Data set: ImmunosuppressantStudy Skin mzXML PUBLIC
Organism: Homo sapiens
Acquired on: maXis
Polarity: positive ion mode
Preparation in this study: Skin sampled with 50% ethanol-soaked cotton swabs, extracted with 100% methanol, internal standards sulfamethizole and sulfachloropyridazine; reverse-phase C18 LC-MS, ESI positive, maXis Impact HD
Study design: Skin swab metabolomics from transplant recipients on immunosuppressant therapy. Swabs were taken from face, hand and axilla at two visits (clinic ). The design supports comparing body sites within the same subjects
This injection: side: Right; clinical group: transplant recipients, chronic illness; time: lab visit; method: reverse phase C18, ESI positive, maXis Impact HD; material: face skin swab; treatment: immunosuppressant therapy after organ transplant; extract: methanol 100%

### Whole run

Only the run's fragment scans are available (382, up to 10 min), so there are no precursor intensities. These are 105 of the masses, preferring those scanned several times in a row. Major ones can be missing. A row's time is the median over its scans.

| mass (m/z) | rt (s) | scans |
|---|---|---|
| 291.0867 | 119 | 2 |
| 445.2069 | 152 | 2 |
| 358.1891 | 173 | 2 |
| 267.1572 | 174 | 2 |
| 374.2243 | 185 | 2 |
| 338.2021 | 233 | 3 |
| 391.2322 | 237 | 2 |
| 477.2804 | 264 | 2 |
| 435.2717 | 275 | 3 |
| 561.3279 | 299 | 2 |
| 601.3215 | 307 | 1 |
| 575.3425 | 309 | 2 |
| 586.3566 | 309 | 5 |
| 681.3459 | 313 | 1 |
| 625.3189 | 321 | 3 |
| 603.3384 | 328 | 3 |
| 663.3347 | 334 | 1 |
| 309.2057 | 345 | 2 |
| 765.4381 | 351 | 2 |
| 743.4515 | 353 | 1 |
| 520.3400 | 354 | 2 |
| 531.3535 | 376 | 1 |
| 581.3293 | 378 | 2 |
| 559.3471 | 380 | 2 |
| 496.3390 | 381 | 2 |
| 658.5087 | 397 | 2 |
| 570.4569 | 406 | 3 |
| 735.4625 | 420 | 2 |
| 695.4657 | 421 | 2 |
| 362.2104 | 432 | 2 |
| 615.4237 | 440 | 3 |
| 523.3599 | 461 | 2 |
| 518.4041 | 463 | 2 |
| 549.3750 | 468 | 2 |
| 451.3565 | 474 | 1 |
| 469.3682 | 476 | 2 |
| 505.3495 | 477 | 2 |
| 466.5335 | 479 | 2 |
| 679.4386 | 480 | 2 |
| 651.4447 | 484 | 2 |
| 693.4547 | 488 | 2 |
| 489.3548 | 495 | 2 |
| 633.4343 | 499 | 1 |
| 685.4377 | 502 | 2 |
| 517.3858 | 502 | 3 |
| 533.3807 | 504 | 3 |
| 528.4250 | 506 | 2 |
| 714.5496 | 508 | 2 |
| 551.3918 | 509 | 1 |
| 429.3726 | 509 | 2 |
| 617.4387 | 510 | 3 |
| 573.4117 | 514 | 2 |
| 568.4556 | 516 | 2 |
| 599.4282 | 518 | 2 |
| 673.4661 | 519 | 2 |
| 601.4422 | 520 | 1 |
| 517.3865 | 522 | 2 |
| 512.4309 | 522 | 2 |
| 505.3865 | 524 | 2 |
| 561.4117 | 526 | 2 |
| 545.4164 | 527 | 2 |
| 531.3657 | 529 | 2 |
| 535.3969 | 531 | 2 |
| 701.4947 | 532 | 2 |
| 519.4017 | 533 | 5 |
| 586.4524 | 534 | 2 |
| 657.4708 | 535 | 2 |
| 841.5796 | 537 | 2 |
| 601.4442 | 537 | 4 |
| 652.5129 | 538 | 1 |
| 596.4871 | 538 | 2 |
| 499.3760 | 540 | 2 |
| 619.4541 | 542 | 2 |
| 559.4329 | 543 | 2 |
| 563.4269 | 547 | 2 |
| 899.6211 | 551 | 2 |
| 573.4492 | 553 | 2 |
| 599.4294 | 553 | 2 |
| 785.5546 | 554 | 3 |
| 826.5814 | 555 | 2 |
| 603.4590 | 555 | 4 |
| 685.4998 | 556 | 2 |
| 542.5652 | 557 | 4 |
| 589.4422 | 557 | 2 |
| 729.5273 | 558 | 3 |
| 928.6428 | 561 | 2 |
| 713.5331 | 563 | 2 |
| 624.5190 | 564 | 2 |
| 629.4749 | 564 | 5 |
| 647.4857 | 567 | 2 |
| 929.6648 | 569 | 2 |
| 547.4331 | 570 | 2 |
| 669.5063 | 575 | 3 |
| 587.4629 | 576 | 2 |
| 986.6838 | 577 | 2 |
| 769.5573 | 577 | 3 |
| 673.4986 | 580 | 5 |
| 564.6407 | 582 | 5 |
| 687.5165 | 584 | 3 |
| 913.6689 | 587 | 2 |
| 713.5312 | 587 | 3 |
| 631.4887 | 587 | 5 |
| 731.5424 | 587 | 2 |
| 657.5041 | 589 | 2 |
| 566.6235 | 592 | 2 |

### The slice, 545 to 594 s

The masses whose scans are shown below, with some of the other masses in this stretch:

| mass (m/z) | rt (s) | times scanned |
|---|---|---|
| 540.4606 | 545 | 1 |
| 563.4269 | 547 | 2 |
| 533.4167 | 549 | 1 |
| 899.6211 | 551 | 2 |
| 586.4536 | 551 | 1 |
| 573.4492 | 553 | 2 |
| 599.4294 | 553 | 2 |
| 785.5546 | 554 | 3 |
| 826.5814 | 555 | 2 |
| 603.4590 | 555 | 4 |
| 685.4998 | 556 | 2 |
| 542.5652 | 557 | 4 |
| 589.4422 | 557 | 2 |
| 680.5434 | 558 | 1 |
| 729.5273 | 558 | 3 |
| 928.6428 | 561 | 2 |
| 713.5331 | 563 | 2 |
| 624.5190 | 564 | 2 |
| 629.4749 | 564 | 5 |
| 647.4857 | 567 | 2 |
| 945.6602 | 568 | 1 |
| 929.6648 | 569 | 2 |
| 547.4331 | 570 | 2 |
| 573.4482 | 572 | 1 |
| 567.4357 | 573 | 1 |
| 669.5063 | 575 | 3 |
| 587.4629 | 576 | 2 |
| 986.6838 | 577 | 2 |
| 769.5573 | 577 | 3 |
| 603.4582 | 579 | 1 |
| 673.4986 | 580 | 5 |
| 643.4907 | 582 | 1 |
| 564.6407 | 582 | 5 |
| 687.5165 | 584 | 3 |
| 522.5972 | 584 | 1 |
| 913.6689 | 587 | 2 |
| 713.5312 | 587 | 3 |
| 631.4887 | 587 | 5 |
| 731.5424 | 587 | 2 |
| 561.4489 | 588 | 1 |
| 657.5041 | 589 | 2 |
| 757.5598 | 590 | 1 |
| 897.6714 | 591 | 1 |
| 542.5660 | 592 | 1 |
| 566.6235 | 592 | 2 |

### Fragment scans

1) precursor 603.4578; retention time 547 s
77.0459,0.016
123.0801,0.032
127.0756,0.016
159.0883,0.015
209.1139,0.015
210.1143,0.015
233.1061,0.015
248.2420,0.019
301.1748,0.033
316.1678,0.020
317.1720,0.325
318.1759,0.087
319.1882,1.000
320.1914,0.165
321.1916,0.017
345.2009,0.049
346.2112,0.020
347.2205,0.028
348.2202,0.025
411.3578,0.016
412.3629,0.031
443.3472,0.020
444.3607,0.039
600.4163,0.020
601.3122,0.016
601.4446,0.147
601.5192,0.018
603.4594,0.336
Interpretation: Tentative composition C35H64NaO6+. Confidence 0.61.
Ranked candidates for C35H64O6 [M+Na]+:
  Longifolicin, CCCCCCCCCCCCCCC(O)C1CCC(C(O)CCC(O)CCCCCCCC2=CC(C)OC2=O)O1: 4%
  Corossoline, CCCCCCCCCCCCC(O)C1CCC(C(O)CCCCC(O)CCCCCCCC2=CC(C)OC2=O)O1: 3%
  4-deoxyannoreticuin, CCCCCCCCCCCCC(O)C1CCC(C(O)CCCCCC(O)CCCCCCC2=CC(C)OC2=O)O1: 3%
  none of these: 90%
Fragment ions:
  317.1720 C17H26NaO4+
  319.1882 C17H28NaO4+
  603.4594 C35H64NaO6+ (precursor)

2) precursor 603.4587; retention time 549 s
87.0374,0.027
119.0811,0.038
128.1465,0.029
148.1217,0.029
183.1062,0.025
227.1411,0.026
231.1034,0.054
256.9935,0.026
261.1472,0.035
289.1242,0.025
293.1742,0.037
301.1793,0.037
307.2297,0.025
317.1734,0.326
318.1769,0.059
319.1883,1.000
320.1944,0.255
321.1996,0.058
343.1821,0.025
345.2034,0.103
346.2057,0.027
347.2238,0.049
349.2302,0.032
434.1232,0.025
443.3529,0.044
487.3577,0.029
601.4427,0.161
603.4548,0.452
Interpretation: Tentative composition C35H64NaO6+. Confidence 0.56.
Ranked candidates for C35H64O6 [M+Na]+:
  Longifolicin, CCCCCCCCCCCCCCC(O)C1CCC(C(O)CCC(O)CCCCCCCC2=CC(C)OC2=O)O1: 4%
  Murisolin, CCCCCCCCCCCCC(O)C1CCC(C(O)CCCCCCCCCCC(O)CC2=CC(C)OC2=O)O1: 4%
  Corossoline, CCCCCCCCCCCCC(O)C1CCC(C(O)CCCCC(O)CCCCCCCC2=CC(C)OC2=O)O1: 3%
  none of these: 89%
Fragment ions:
  319.1883 C17H28NaO4+
  345.2034 C19H30NaO4+
  603.4548 C35H64NaO6+ (precursor)

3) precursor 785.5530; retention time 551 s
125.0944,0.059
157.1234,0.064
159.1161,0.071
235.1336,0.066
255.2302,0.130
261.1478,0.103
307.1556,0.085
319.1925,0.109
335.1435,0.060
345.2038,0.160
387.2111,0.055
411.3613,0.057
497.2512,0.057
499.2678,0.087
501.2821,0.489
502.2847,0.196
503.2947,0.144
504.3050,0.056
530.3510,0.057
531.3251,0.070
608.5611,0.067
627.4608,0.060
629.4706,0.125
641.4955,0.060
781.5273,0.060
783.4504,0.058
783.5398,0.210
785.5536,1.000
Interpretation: Small ions: 159.1161 C12H15+, 157.1234 C9H17O2+.

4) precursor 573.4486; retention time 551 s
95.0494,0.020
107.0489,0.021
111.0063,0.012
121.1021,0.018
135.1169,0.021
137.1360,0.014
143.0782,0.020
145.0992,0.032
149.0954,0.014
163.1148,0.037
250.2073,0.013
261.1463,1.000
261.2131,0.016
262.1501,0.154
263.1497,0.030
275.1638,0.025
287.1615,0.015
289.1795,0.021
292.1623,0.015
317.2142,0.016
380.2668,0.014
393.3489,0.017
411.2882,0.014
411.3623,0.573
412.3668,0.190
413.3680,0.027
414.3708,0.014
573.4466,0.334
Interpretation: Tentative composition C36H61O5+. This scan alone may not settle the call.

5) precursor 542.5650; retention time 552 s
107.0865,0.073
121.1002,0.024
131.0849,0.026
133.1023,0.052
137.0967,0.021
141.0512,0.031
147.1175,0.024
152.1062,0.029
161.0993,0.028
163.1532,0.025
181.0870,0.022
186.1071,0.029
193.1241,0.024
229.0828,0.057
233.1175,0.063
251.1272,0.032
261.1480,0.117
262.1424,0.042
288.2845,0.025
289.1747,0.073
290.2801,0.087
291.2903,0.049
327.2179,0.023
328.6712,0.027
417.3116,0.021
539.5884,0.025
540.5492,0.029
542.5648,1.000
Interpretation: Small ions: 147.1175 C11H15+, 137.0967 C9H13O+, 131.0849 C10H11+, 107.0865 C8H11+.

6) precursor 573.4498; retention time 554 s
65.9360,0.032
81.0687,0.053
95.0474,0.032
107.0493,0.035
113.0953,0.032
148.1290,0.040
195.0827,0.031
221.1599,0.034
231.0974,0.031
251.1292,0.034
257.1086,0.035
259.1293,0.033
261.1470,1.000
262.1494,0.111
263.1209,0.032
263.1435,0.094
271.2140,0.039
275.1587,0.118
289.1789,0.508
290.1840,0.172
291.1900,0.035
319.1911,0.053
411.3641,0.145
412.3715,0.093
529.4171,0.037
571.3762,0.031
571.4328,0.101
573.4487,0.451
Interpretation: Tentative composition C36H61O5+. This scan alone may not settle the call. Confidence 0.77.
Fragment ions:
  261.1470 C16H21O3+
  263.1435 C19H19O+
  289.1789 C18H25O3+
  319.1911 C19H27O4+
  411.3641 C29H47O+ (C7H14O4 lost)
  573.4487 C36H61O5+ (precursor)

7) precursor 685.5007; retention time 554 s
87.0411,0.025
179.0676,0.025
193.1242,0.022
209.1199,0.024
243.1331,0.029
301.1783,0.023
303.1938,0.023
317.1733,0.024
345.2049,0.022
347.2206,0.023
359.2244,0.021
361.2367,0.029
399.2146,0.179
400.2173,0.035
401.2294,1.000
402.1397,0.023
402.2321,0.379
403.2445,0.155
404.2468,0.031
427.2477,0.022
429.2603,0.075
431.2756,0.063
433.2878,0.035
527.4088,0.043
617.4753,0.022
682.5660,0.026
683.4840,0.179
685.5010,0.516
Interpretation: Tentative composition C40H70NaO7+. Confidence 0.64.
Fragment ions:
  399.2146 C22H32NaO5+
  401.2294 C22H34NaO5+
  403.2445 C22H36NaO5+
  429.2603 C24H38NaO5+
  431.2756 C24H40NaO5+
  685.5010 C40H70NaO7+ (precursor)

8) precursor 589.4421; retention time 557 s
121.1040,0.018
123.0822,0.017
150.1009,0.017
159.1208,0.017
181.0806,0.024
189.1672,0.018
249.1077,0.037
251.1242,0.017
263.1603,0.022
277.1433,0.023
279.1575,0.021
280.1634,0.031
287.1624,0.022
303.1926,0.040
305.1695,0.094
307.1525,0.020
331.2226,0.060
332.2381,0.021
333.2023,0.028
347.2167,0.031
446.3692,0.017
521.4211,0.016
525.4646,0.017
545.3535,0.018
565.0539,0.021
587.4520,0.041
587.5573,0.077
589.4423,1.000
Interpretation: Tentative composition C36H61O6+. This scan alone may not settle the call.

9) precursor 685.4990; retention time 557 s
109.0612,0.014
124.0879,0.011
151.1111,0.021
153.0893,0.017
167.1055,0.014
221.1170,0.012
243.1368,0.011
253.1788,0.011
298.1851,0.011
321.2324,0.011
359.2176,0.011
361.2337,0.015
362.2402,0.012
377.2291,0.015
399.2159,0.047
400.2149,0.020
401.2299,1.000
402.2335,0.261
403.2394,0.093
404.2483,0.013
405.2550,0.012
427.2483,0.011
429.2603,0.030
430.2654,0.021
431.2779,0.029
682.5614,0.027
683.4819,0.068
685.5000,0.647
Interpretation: Tentative composition C40H70NaO7+. Confidence 0.64.
Fragment ions:
  399.2159 C22H32NaO5+
  401.2299 C22H34NaO5+
  685.5000 C40H70NaO7+ (precursor)

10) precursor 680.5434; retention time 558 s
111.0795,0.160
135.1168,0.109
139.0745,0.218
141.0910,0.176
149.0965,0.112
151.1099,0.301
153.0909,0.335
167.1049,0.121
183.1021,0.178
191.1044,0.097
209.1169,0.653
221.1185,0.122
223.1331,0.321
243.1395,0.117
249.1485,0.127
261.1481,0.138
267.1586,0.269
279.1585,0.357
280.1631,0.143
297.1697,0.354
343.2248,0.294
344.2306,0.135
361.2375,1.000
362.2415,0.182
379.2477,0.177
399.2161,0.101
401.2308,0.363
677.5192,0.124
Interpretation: Tentative composition C40H74NO7+. Confidence 0.51.
Fragment ions:
  111.0795 C7H11O+
  135.1168 C10H15+
  139.0745 C8H11O2+
  141.0910 C8H13O2+
  149.0965 C10H13O+
  153.0909 C9H13O2+
  183.1021 C10H15O3+
  209.1169 C12H17O3+
  221.1185 C13H17O3+
  223.1331 C13H19O3+
  243.1395 C16H19O2+
  249.1485 C15H21O3+
  261.1481 C16H21O3+
  267.1586 C15H23O4+
  279.1585 C16H23O4+
  297.1697 C16H25O5+
  343.2248 C22H31O3+
  361.2375 C22H33O4+
  379.2477 C22H35O5+

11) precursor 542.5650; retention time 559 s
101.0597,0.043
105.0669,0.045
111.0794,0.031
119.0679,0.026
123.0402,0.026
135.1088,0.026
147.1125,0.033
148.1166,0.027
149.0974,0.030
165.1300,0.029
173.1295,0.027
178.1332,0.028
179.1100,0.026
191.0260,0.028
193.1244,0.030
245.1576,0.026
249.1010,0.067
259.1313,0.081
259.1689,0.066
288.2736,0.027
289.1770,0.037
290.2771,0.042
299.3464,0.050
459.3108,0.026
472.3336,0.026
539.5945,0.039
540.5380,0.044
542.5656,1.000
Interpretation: Small ions: 147.1125 C6H15N2O2+.

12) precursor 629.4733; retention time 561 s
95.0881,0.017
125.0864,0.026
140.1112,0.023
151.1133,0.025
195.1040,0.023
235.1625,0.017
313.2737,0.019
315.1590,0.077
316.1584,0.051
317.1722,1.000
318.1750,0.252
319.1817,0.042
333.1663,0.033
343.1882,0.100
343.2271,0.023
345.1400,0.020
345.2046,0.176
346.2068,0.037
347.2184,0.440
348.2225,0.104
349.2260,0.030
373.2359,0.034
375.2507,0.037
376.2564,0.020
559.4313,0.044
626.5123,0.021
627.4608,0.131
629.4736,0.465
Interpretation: Tentative composition C37H66NaO6+. Another ion of the same compound would help confirm this. Confidence 0.64.
Fragment ions:
  317.1722 C17H26NaO4+
  343.1882 C19H28NaO4+
  347.2184 C19H32NaO4+
  559.4313 C33H60NaO5+ (C4H6O lost)
  629.4736 C37H66NaO6+ (precursor)

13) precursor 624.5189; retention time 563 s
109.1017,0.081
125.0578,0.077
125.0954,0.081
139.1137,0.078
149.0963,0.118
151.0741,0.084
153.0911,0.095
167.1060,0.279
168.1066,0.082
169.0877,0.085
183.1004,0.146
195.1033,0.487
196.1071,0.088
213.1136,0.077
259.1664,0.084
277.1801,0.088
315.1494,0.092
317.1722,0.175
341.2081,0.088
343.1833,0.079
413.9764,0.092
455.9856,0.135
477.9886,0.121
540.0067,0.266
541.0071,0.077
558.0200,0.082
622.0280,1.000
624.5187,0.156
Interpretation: Tentative composition C37H70NO6+. This scan alone may not settle the call.

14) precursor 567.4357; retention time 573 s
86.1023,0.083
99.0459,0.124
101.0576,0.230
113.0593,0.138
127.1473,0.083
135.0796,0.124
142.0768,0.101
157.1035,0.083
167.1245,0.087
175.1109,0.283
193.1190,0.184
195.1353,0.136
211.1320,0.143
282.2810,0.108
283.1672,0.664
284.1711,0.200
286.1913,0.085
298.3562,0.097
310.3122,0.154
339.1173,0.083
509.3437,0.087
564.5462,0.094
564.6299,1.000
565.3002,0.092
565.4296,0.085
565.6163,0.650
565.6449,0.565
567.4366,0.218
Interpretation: Small ions: 127.1473 C9H19+.

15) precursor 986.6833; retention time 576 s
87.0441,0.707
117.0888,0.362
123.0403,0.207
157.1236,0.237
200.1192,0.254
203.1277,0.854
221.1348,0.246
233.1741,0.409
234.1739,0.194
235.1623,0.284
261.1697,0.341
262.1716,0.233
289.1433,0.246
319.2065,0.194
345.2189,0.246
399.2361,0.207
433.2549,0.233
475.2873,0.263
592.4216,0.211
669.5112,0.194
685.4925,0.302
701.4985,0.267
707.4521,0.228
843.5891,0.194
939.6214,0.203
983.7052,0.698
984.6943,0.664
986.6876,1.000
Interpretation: Small ions: 87.0441 C4H7O2+.

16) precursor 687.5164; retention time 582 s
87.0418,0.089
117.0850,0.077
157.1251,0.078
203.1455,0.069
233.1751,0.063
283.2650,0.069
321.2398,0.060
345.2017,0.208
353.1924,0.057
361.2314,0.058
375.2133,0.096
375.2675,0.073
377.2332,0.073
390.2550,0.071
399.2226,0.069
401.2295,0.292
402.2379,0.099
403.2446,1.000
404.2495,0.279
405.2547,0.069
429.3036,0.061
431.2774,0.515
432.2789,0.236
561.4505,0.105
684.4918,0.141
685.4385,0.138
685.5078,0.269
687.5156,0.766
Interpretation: Tentative composition C42H71O7+. This scan alone may not settle the call.

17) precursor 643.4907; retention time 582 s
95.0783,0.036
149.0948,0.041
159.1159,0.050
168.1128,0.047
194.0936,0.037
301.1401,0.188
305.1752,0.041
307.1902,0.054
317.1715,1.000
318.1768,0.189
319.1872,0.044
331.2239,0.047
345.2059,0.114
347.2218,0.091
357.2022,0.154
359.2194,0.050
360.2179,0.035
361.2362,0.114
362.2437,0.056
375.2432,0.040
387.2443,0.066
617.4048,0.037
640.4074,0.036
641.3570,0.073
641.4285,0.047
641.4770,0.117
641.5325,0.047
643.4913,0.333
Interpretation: Tentative composition C38H68NaO6+. Another ion of the same compound would help confirm this. Confidence 0.68.
Fragment ions:
  159.1159 C12H15+
  301.1401 C16H22NaO4+
  305.1752 C18H25O4+
  307.1902 C18H27O4+
  317.1715 C17H26NaO4+
  319.1872 C17H28NaO4+
  331.2239 C19H32NaO3+
  347.2218 C21H31O4+
  357.2022 C20H30NaO4+
  359.2194 C20H32NaO4+
  643.4913 C38H68NaO6+ (precursor)

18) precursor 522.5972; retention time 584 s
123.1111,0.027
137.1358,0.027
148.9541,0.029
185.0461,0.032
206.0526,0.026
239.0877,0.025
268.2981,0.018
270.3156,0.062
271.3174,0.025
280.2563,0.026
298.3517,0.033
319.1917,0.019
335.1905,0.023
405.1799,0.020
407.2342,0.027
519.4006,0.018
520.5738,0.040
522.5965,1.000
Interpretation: Tentative composition C36H76N+.

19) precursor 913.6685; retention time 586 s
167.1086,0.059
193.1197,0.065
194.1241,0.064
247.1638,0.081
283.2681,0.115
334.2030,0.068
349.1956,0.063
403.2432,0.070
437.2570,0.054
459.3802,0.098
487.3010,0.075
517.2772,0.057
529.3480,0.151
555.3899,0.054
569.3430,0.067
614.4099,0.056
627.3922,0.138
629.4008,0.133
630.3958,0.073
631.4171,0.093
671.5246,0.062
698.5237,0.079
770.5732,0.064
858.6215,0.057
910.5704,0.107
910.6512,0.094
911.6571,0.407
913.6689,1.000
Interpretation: Tentative composition C50H98KO11+. Another ion of the same compound would help confirm this.

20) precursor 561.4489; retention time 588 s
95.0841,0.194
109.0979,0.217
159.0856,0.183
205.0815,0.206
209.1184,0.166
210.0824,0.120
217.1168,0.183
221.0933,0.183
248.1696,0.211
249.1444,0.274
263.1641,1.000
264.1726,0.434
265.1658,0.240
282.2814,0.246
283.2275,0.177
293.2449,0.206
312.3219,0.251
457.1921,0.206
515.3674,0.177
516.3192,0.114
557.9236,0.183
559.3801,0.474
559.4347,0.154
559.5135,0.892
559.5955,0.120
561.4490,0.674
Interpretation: Tentative composition C35H61O5+. This scan alone may not settle the call.

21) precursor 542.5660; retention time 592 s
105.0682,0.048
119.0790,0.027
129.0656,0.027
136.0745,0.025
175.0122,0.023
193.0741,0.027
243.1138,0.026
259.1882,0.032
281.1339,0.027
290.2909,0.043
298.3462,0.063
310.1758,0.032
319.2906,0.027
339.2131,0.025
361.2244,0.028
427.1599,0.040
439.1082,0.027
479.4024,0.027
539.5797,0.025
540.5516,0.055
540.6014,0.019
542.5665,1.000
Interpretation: Tentative composition C38H72N+. This scan alone may not settle the call.

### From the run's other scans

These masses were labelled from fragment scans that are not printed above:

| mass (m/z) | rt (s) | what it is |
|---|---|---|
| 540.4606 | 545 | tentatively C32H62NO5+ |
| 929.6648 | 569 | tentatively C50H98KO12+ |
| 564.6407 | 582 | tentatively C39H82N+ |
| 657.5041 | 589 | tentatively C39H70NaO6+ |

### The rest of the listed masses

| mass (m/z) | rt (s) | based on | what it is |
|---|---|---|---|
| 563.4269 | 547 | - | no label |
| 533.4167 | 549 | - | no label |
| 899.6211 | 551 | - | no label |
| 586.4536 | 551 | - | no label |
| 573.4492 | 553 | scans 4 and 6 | tentatively C36H61O5+ |
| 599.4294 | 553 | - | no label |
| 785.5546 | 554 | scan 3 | no label |
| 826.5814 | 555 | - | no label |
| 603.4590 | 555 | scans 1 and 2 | tentatively C35H64NaO6+ |
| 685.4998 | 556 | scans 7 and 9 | tentatively C40H70NaO7+ |
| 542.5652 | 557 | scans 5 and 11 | no label |
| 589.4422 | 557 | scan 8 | tentatively C36H61O6+ |
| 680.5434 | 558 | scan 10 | tentatively C40H74NO7+ |
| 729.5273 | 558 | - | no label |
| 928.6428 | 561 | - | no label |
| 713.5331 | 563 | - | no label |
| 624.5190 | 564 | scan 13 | tentatively C37H70NO6+ |
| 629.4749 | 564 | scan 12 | tentatively C37H66NaO6+ |
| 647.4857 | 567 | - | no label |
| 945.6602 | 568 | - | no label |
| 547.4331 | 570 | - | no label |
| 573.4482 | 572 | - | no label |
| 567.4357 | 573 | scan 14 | no label |
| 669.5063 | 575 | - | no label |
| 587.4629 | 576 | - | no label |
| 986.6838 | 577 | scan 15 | no label |
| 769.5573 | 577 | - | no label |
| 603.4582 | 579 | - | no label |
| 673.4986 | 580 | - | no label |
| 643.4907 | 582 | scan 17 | tentatively C38H68NaO6+ |
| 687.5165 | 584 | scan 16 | tentatively C42H71O7+ |
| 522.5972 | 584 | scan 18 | tentatively C36H76N+ |
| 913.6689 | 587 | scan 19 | tentatively C50H98KO11+ |
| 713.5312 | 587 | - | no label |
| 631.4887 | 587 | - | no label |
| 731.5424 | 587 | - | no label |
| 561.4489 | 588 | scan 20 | tentatively C35H61O5+ |
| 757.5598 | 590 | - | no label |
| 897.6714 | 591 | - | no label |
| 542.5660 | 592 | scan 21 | tentatively C38H72N+ |
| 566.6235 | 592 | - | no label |